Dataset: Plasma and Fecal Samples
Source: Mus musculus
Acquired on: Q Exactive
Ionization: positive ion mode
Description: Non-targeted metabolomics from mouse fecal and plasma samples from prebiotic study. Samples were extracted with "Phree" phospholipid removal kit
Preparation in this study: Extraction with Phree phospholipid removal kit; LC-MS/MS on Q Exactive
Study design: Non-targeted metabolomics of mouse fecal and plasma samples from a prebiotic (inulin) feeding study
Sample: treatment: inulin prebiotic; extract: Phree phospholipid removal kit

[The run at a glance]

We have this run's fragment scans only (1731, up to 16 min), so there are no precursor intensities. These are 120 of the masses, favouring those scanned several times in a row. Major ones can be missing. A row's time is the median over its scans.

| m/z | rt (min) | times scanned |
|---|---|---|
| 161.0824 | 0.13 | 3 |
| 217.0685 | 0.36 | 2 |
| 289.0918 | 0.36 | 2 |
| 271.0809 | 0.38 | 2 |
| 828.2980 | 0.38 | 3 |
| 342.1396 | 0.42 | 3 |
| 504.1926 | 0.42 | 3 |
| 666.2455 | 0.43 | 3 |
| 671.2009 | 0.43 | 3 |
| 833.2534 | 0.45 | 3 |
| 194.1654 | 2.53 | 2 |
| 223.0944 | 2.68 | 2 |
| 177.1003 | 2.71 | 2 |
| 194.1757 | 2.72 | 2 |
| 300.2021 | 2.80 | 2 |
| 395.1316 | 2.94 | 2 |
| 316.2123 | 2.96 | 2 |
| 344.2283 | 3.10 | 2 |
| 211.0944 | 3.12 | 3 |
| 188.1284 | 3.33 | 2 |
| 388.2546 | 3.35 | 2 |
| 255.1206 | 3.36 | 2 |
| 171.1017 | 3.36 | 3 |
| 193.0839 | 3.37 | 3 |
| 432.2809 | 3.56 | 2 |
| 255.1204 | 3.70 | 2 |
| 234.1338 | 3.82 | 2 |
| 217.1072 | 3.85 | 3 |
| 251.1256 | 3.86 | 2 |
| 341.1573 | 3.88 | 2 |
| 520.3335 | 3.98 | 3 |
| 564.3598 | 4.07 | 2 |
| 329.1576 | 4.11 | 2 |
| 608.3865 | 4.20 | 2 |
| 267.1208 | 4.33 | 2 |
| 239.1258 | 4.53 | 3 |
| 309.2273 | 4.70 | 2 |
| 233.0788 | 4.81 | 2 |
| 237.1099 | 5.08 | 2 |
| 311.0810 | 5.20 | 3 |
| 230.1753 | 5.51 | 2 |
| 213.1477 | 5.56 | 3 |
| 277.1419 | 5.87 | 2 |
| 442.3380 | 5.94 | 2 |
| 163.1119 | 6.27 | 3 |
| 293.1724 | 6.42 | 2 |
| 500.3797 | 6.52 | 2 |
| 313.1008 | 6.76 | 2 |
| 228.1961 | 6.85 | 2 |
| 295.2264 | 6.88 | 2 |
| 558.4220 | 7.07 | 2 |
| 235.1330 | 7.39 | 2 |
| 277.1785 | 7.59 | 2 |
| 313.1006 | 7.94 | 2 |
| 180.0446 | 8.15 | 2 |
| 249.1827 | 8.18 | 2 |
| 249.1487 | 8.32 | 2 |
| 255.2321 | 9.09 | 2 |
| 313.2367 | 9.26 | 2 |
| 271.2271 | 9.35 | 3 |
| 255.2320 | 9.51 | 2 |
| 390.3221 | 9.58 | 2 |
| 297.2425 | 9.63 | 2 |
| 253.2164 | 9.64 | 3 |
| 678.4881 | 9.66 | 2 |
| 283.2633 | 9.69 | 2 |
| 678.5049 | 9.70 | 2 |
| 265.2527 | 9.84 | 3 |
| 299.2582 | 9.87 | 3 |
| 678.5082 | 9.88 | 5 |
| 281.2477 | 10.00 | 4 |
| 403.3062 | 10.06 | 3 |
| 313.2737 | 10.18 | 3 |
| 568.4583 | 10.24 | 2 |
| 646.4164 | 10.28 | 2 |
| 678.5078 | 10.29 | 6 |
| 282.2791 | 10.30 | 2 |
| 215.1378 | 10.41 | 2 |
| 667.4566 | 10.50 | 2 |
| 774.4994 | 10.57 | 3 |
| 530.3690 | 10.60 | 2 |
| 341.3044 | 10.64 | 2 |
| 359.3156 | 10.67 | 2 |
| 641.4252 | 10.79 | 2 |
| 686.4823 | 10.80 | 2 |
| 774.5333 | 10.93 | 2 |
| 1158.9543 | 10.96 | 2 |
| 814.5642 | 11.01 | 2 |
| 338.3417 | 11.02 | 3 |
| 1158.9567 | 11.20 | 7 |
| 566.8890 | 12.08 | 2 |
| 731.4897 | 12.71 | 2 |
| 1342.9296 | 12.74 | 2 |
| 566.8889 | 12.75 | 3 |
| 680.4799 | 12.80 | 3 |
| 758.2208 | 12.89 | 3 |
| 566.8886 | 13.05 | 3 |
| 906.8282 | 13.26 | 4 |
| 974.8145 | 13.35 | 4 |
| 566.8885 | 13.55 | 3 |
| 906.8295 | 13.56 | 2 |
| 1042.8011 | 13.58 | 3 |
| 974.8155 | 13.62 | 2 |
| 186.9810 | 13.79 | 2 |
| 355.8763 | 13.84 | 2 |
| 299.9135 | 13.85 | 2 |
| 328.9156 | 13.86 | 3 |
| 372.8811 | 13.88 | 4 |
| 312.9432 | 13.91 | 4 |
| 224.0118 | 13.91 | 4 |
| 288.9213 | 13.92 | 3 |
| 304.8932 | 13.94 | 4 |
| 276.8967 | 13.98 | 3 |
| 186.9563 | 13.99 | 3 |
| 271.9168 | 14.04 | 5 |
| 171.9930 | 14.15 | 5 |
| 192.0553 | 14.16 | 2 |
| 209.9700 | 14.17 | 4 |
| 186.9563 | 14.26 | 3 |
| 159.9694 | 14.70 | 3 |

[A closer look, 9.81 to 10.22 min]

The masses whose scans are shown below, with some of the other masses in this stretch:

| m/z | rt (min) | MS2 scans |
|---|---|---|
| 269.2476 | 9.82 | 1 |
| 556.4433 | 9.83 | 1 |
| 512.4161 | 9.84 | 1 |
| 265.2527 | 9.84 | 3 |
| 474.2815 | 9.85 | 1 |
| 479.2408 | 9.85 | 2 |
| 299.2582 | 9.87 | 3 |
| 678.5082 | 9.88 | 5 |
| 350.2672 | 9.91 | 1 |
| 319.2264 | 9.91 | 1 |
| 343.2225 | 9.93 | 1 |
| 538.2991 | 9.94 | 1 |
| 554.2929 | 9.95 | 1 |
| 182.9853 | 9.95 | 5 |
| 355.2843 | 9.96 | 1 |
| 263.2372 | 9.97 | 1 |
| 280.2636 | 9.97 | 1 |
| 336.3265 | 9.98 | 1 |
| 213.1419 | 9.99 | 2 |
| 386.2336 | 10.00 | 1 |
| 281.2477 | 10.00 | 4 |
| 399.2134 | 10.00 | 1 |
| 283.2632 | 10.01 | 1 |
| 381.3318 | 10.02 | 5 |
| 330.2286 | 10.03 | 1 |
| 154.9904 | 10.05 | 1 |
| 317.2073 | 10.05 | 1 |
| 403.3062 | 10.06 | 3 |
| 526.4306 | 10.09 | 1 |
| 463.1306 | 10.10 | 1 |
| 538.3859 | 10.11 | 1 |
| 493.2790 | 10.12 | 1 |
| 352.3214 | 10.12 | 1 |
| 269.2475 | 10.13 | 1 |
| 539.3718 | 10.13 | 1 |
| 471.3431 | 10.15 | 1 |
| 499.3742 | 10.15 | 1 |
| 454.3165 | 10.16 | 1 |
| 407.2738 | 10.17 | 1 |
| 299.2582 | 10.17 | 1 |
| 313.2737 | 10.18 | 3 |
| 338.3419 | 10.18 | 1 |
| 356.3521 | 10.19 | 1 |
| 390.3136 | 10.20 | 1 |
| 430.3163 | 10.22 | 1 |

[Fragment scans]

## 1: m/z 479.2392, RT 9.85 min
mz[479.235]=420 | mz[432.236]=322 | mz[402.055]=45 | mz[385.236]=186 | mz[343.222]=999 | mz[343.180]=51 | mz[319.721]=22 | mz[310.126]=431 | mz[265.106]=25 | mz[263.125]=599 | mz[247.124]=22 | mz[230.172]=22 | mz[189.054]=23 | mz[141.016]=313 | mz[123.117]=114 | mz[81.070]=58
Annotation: By mass alone: 123.117 C9H15+, 81.070 C6H9+.

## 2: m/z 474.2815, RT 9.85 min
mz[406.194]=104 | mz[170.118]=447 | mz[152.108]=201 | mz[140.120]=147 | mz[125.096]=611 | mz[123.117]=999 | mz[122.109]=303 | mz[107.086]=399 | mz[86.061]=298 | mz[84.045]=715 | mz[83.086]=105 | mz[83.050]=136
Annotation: Tentative formulas, best first: C22H40N3O8+, score 0.30. By mass alone: 170.118 C9H16NO2+, 152.108 C9H14NO+, 125.096 C8H13O+, 123.117 C9H15+, 107.086 C8H11+, 86.061 C4H8NO+, 84.045 C4H6NO+, 83.050 C5H7O+. Often a marker: 84.045 (glutamate or glutamine fragment); isomers are possible.

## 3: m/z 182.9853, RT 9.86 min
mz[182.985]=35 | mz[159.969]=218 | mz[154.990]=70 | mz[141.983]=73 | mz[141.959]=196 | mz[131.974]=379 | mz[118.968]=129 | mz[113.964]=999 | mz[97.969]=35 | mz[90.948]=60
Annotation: Likely inorganic or metal-containing ion. (p = 0.80)

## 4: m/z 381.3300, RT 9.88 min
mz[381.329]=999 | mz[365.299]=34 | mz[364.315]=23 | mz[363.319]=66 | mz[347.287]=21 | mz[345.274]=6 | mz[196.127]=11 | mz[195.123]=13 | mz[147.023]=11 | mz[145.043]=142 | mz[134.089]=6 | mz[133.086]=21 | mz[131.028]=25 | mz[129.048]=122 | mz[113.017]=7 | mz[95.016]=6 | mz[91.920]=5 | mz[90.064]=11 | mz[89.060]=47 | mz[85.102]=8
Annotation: Mass differences fit H2O to 363.319. By mass alone: 133.086 C6H13O3+, 89.060 C4H9O2+, 85.102 C6H13+. Often a marker: 89.060 (polyethylene glycol unit); isomers are possible.

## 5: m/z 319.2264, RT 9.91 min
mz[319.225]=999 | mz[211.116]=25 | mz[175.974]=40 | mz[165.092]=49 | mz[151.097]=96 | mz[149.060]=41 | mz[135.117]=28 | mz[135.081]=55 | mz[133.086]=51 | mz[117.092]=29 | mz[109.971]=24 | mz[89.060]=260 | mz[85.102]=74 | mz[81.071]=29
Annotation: By mass alone: 165.092 C10H13O2+, 135.117 C10H15+, 135.081 C9H11O+, 133.086 C6H13O3+, 89.060 C4H9O2+, 85.102 C6H13+, 81.071 C6H9+. Often a marker: 133.086 (polyethylene glycol unit), 89.060 (polyethylene glycol unit); isomers are possible.

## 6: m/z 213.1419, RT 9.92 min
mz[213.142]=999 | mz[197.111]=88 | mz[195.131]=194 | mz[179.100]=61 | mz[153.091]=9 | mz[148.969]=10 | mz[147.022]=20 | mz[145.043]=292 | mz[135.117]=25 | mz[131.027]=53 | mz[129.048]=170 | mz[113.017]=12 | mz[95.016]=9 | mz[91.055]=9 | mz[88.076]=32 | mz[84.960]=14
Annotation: Mass differences fit H2O to 195.131. By mass alone: 135.117 C10H15+.

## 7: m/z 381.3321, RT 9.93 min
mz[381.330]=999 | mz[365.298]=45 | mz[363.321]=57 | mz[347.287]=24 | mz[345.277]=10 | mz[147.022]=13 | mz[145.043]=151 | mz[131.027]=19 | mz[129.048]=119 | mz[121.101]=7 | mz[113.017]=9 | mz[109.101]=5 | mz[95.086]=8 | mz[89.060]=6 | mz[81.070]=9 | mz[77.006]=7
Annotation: Mass differences fit H2O to 363.321. By mass alone: 95.086 C7H11+, 81.070 C6H9+.

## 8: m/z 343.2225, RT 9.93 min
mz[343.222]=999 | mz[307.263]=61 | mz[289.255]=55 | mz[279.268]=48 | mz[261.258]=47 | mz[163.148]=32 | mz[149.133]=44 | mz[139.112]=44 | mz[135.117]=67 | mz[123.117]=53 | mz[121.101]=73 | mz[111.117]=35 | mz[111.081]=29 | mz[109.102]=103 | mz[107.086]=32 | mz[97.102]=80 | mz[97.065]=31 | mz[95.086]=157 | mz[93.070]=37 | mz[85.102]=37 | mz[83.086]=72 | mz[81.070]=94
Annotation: Tentative formulas, best first: C17H31N2O5+, score 0.35. By mass alone: 163.148 C12H19+, 149.133 C11H17+, 139.112 C9H15O+, 135.117 C10H15+, 123.117 C9H15+, 121.101 C9H13+, 111.117 C8H15+, 111.081 C7H11O+, 109.102 C8H13+, 107.086 C8H11+, 97.102 C7H13+, 97.065 C6H9O+, 95.086 C7H11+, 93.070 C7H9+, 85.102 C6H13+, 83.086 C6H11+, 81.070 C6H9+.

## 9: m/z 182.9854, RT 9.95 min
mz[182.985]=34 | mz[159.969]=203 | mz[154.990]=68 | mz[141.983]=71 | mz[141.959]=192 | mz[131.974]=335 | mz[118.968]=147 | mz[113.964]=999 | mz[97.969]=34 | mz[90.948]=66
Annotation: Likely inorganic or metal-containing ion. (p = 0.80)

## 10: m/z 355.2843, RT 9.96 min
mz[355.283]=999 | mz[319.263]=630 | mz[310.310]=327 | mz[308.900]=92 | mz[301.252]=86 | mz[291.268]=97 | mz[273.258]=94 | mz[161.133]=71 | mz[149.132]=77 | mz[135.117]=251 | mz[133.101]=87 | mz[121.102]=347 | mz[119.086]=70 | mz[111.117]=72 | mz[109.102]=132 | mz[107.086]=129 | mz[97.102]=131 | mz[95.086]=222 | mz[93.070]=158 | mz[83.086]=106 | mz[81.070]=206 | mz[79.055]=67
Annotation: The ion is C21H39O4+. (p = 1.00).
Fragment ions: 355.283 C21H39O4+ (precursor); 319.263 C21H35O2+ loss of 2 H2O; 301.252 C21H33O+ loss of 3 H2O; 273.258 C20H33+; 161.133 C12H17+; 149.132 C11H17+; 135.117 C10H15+; 133.101 C10H13+; 121.102 C9H13+; 119.086 C9H11+; 111.117 C8H15+; 109.102 C8H13+; 107.086 C8H11+; 97.102 C7H13+; 95.086 C7H11+; 93.070 C7H9+; 83.086 C6H11+; 81.070 C6H9+; 79.055 C6H7+

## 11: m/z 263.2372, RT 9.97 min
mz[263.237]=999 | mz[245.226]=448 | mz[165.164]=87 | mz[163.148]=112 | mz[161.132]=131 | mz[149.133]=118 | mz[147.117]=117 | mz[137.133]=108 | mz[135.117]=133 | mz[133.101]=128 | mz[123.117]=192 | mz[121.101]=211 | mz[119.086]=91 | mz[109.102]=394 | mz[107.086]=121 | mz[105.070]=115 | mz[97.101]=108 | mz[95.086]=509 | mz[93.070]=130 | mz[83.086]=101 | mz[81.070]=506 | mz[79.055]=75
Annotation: The ion is C18H31O+. (p = 1.00). Likely class: Fatty Acyls.
Fragment ions: 263.237 C18H31O+ (precursor); 245.226 C18H29+ loss of H2O; 165.164 C12H21+ loss of C6H10O; 163.148 C12H19+; 161.132 C12H17+; 149.133 C11H17+; 147.117 C11H15+; 137.133 C10H17+; 135.117 C10H15+; 133.101 C10H13+; 123.117 C9H15+; 121.101 C9H13+; 119.086 C9H11+; 109.102 C8H13+; 107.086 C8H11+; 105.070 C8H9+; 97.101 C7H13+; 95.086 C7H11+; 93.070 C7H9+; 83.086 C6H11+; 81.070 C6H9+; 79.055 C6H7+

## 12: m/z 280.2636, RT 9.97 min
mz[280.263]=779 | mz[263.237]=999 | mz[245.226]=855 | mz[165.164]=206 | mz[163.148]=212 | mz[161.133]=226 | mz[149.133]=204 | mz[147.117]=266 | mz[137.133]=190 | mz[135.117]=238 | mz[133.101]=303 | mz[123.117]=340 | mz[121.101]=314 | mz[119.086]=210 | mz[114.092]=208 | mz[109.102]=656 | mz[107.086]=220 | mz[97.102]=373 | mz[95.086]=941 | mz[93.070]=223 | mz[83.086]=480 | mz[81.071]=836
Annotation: The ion is C18H34NO+. (p = 1.00). Likely class: Fatty Acyls.
Fragment ions: 280.263 C18H34NO+ (precursor); 263.237 C18H31O+ loss of NH3; 245.226 C18H29+ loss of H2O + NH3; 165.164 C12H21+; 163.148 C12H19+; 149.133 C11H17+; 147.117 C11H15+; 137.133 C10H17+; 135.117 C10H15+; 133.101 C10H13+; 123.117 C9H15+; 121.101 C9H13+; 119.086 C9H11+; 114.092 C6H12NO+; 109.102 C8H13+; 107.086 C8H11+; 97.102 C7H13+; 95.086 C7H11+; 93.070 C7H9+; 83.086 C6H11+; 81.071 C6H9+

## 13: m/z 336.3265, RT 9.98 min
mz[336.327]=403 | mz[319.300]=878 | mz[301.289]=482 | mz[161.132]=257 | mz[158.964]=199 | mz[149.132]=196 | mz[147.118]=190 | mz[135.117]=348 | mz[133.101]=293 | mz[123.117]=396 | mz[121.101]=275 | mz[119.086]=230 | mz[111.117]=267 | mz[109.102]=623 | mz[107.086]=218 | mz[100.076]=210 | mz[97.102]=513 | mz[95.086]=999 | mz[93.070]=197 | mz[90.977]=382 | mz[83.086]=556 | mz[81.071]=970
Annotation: The ion is C22H42NO+. (p = 0.99).
Fragment ions: 336.327 C22H42NO+ (precursor); 319.300 C22H39O+ loss of NH3; 301.289 C22H37+ loss of H2O + NH3; 161.132 C12H17+; 149.132 C11H17+; 147.118 C11H15+; 135.117 C10H15+; 133.101 C10H13+; 123.117 C9H15+; 121.101 C9H13+; 119.086 C9H11+; 111.117 C8H15+; 109.102 C8H13+; 107.086 C8H11+; 100.076 C5H10NO+; 97.102 C7H13+; 95.086 C7H11+; 93.070 C7H9+; 83.086 C6H11+; 81.071 C6H9+

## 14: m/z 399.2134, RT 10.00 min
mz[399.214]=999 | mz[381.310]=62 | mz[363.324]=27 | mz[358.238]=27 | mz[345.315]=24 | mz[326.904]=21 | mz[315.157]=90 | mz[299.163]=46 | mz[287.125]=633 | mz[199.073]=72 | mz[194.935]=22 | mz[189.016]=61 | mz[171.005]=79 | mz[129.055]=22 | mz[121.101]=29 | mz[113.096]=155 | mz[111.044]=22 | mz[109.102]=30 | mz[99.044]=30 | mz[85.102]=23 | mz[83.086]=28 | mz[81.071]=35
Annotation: Tentative formulas, best first: C17H36O8P+, score 0.13. By mass alone: 113.096 C7H13O+, 81.071 C6H9+.

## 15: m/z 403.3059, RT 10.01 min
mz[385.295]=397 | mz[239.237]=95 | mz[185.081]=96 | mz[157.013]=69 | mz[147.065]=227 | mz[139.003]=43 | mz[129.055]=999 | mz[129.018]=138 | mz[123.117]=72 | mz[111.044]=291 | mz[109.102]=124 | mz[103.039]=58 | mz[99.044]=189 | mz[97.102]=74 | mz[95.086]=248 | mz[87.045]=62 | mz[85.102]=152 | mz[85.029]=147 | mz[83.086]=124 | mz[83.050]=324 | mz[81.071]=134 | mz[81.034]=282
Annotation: Ion C22H43O6+, likely [M+H]+ of C22H42O6; structure open. (p = 0.72).
Candidates, with the chance of each: Span 40, CCCCCCCCCCCCCCCC(=O)OCC(O)C1OCC(O)C1O as [M+H]+ 0.28; CCCCCCCCCCCCCCCC(=O)OC(CO)C(O)C(O)C(O)CO as [M+H-H2O]+ 0.18; CCCCCCCCCCCCCCCC(=O)OC(C(O)CO)C(O)C(O)CO as [M+H-H2O]+ 0.18; 2,3,4,5,6-pentahydroxyhexyl hexadecanoate, CCCCCCCCCCCCCCCC(=O)OCC(O)C(O)C(O)C(O)CO as [M+H-H2O]+ 0.10; none of these 0.26
Fragment ions: 385.295 C22H41O5+ loss of H2O; 239.237 C16H31O+; 185.081 C9H13O4+; 147.065 C6H11O4+; 129.055 C6H9O3+; 129.018 C5H5O4+; 123.117 C9H15+; 111.044 C6H7O2+; 109.102 C8H13+; 103.039 C4H7O3+; 99.044 C5H7O2+; 97.102 C7H13+; 95.086 C7H11+; 87.045 C4H7O2+; 85.102 C6H13+; 85.029 C4H5O2+; 83.086 C6H11+; 83.050 C5H7O+; 81.071 C6H9+; 81.034 C5H5O+

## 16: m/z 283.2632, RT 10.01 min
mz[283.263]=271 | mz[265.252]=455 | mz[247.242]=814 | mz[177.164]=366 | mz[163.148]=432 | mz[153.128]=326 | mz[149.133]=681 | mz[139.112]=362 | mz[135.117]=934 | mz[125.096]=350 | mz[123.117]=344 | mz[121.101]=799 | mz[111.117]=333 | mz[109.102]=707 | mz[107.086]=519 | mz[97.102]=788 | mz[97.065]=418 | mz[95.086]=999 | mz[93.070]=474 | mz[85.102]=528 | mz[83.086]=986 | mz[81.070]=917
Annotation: The ion is C18H35O2+. (p = 1.00).
Fragment ions: 283.263 C18H35O2+ (precursor); 265.252 C18H33O+ loss of H2O; 247.242 C18H31+ loss of 2 H2O; 153.128 C10H17O+; 149.133 C11H17+; 139.112 C9H15O+; 135.117 C10H15+; 125.096 C8H13O+; 123.117 C9H15+; 121.101 C9H13+; 111.117 C8H15+; 109.102 C8H13+; 107.086 C8H11+; 97.102 C7H13+; 97.065 C6H9O+; 95.086 C7H11+; 93.070 C7H9+; 85.102 C6H13+; 83.086 C6H11+; 81.070 C6H9+

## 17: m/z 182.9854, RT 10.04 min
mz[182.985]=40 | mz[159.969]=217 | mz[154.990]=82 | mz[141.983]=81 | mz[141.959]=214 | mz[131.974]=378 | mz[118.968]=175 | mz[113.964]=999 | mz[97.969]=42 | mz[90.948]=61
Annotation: Likely inorganic or metal-containing ion. (p = 0.80)

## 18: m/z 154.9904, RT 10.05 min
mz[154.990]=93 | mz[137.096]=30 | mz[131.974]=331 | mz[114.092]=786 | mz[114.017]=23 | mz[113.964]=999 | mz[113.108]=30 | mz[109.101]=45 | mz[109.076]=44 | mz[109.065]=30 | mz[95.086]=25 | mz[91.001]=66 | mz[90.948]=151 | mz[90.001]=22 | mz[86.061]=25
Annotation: Reads as iron adduct ion (FeC4H7N2O+). (p = 0.96)

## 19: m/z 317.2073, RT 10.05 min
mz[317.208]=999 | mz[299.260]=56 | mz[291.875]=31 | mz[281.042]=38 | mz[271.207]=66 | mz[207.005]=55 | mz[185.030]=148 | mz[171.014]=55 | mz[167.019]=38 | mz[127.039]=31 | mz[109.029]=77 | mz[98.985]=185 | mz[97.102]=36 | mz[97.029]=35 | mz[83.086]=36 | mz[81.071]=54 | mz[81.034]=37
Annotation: By mass alone: 127.039 C6H7O3+, 109.029 C6H5O2+, 97.102 C7H13+, 83.086 C6H11+, 81.034 C5H5O+.

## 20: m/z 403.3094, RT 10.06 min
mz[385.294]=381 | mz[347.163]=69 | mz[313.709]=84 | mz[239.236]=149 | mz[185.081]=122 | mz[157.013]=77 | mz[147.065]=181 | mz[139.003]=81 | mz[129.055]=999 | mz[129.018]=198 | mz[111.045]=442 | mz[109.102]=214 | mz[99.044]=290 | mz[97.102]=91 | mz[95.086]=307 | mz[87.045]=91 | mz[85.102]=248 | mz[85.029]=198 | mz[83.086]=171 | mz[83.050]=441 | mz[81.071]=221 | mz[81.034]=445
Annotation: By mass alone: 157.013 C6H5O5+, 147.065 C6H11O4+, 129.055 C6H9O3+, 129.018 C5H5O4+, 111.045 C6H7O2+, 109.102 C8H13+, 99.044 C5H7O2+, 97.102 C7H13+, 95.086 C7H11+, 87.045 C4H7O2+, 85.102 C6H13+, 85.029 C4H5O2+, 83.086 C6H11+, 83.050 C5H7O+, 81.071 C6H9+, 81.034 C5H5O+.

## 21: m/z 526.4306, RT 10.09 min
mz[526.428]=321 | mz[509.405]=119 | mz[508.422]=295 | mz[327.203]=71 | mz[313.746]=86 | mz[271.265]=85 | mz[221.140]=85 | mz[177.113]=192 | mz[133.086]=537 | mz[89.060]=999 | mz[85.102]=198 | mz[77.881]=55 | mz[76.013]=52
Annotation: The ion is C27H60NO8+. (p = 0.99). Likely class: Organooxygen compounds.
Fragment ions: 526.428 C27H60NO8+ (precursor); 509.405 C27H57O8+ loss of NH3; 508.422 C27H58NO7+ loss of H2O; 327.203 C14H31O8+; 85.102 C6H13+

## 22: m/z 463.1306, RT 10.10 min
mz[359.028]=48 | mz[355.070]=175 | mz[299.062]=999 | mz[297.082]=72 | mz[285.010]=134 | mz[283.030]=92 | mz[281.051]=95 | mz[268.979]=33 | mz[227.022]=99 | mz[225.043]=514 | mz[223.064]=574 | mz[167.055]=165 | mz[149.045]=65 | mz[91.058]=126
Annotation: Likely siloxane background ion. (p = 0.92)

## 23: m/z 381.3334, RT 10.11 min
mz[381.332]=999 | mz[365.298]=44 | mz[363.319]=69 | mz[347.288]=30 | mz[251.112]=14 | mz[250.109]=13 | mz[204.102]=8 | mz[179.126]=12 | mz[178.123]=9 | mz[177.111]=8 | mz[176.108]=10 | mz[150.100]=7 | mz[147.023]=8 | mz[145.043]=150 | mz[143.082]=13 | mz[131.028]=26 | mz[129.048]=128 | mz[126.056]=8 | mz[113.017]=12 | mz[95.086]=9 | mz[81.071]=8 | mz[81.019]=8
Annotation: By mass alone: 143.082 C6H11N2O2+, 95.086 C7H11+, 81.071 C6H9+.

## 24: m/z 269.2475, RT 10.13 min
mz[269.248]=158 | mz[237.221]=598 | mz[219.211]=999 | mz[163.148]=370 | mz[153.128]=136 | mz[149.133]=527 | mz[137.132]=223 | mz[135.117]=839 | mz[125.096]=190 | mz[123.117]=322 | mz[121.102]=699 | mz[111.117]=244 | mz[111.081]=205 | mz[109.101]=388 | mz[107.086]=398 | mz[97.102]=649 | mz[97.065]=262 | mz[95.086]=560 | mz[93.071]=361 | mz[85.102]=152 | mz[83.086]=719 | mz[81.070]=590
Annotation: The ion is C17H33O2+. (p = 1.00). Likely class: Fatty Acyls.
Candidates for C17H34O3 [M+H-H2O]+, with the chance of each: methyl 7-hydroxyhexadecanoate, CCCCCCCCCC(O)CCCCCC(=O)OC 0.07; methyl 10-hydroxyhexadecanoate, CCCCCCC(O)CCCCCCCCC(=O)OC 0.07; methyl 8-hydroxyhexadecanoate, CCCCCCCCC(O)CCCCCCC(=O)OC 0.06; methyl 6-hydroxyhexadecanoate, CCCCCCCCCCC(O)CCCCC(=O)OC 0.05; methyl 9-hydroxyhexadecanoate, CCCCCCCC(O)CCCCCCCC(=O)OC 0.03; none of these 0.72
Fragment ions: 269.248 C17H33O2+ (precursor); 237.221 C16H29O+ loss of CH4O; 219.211 C16H27+; 153.128 C10H17O+; 137.132 C10H17+; 135.117 C10H15+; 125.096 C8H13O+; 123.117 C9H15+; 121.102 C9H13+; 111.117 C8H15+; 111.081 C7H11O+; 109.101 C8H13+; 107.086 C8H11+; 97.102 C7H13+; 97.065 C6H9O+; 95.086 C7H11+; 93.071 C7H9+; 85.102 C6H13+; 83.086 C6H11+; 81.070 C6H9+

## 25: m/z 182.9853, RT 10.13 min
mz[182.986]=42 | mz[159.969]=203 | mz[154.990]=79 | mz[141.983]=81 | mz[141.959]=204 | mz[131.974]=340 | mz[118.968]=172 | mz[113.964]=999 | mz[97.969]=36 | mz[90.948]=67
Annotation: Likely inorganic or metal-containing ion. (p = 0.80)

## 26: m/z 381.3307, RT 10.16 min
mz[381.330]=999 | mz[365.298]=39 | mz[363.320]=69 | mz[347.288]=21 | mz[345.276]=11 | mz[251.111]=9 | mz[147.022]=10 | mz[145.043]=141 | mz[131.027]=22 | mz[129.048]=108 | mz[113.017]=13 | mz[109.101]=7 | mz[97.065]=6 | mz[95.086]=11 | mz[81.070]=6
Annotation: Mass differences fit H2O to 363.320. By mass alone: 109.101 C8H13+, 95.086 C7H11+.

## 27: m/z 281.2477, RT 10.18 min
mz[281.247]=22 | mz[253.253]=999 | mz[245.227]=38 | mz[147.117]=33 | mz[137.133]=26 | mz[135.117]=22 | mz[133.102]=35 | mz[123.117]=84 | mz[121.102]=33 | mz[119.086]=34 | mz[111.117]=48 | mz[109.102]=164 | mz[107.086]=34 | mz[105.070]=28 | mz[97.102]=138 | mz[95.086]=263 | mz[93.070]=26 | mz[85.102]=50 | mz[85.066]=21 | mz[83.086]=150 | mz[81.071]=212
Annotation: The ion is C18H33O2+. (p = 1.00).
Fragment ions: 281.247 C18H33O2+ (precursor); 253.253 C17H33O+ loss of CO; 123.117 C9H15+; 111.117 C8H15+; 109.102 C8H13+; 97.102 C7H13+; 95.086 C7H11+; 85.102 C6H13+; 83.086 C6H11+; 81.071 C6H9+

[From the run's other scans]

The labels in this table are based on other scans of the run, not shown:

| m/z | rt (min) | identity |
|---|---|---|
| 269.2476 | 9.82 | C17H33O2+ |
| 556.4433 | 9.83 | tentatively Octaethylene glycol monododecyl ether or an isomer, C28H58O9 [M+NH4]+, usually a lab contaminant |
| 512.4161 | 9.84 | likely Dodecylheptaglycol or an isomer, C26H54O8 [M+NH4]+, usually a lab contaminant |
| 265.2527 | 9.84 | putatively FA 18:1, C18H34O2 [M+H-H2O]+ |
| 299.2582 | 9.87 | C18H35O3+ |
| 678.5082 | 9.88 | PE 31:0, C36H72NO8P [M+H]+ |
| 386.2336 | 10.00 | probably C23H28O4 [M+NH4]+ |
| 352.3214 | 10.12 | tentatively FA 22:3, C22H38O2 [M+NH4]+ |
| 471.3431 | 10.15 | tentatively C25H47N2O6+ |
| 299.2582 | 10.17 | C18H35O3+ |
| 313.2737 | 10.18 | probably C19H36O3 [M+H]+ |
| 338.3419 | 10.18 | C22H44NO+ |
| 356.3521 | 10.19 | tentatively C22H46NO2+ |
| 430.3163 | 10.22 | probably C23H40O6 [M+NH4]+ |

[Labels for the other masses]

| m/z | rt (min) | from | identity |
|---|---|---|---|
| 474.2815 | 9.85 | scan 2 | no label |
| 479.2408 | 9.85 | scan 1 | no label |
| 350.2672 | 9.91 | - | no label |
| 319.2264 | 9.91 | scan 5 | no label |
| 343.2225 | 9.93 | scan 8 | no label |
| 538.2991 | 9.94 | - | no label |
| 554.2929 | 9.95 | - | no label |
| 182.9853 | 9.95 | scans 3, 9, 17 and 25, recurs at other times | probably an inorganic or metal-containing ion (perhaps background, or a peak's tail) |
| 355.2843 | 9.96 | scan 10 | C21H39O4+ |
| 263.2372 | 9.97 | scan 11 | C18H31O+ |
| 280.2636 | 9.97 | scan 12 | C18H34NO+ |
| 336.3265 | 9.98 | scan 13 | C22H42NO+ |
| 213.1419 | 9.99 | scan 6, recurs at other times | no label (perhaps background, or a peak's tail) |
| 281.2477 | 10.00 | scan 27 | C18H33O2+ |
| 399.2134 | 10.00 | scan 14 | no label |
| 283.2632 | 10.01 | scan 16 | C18H35O2+ |
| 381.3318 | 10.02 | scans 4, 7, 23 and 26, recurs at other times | no label (perhaps background, or a peak's tail) |
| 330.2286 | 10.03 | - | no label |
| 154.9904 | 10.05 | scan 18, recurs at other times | probably an iron adduct ion (perhaps background, or a peak's tail) |
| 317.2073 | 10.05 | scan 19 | no label |
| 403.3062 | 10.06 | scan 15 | probably C22H42O6 [M+H]+ |
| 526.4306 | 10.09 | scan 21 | C27H60NO8+ |
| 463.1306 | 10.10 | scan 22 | probably a siloxane background ion |
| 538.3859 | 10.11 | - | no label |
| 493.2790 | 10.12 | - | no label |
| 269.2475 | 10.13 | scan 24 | C17H33O2+ |
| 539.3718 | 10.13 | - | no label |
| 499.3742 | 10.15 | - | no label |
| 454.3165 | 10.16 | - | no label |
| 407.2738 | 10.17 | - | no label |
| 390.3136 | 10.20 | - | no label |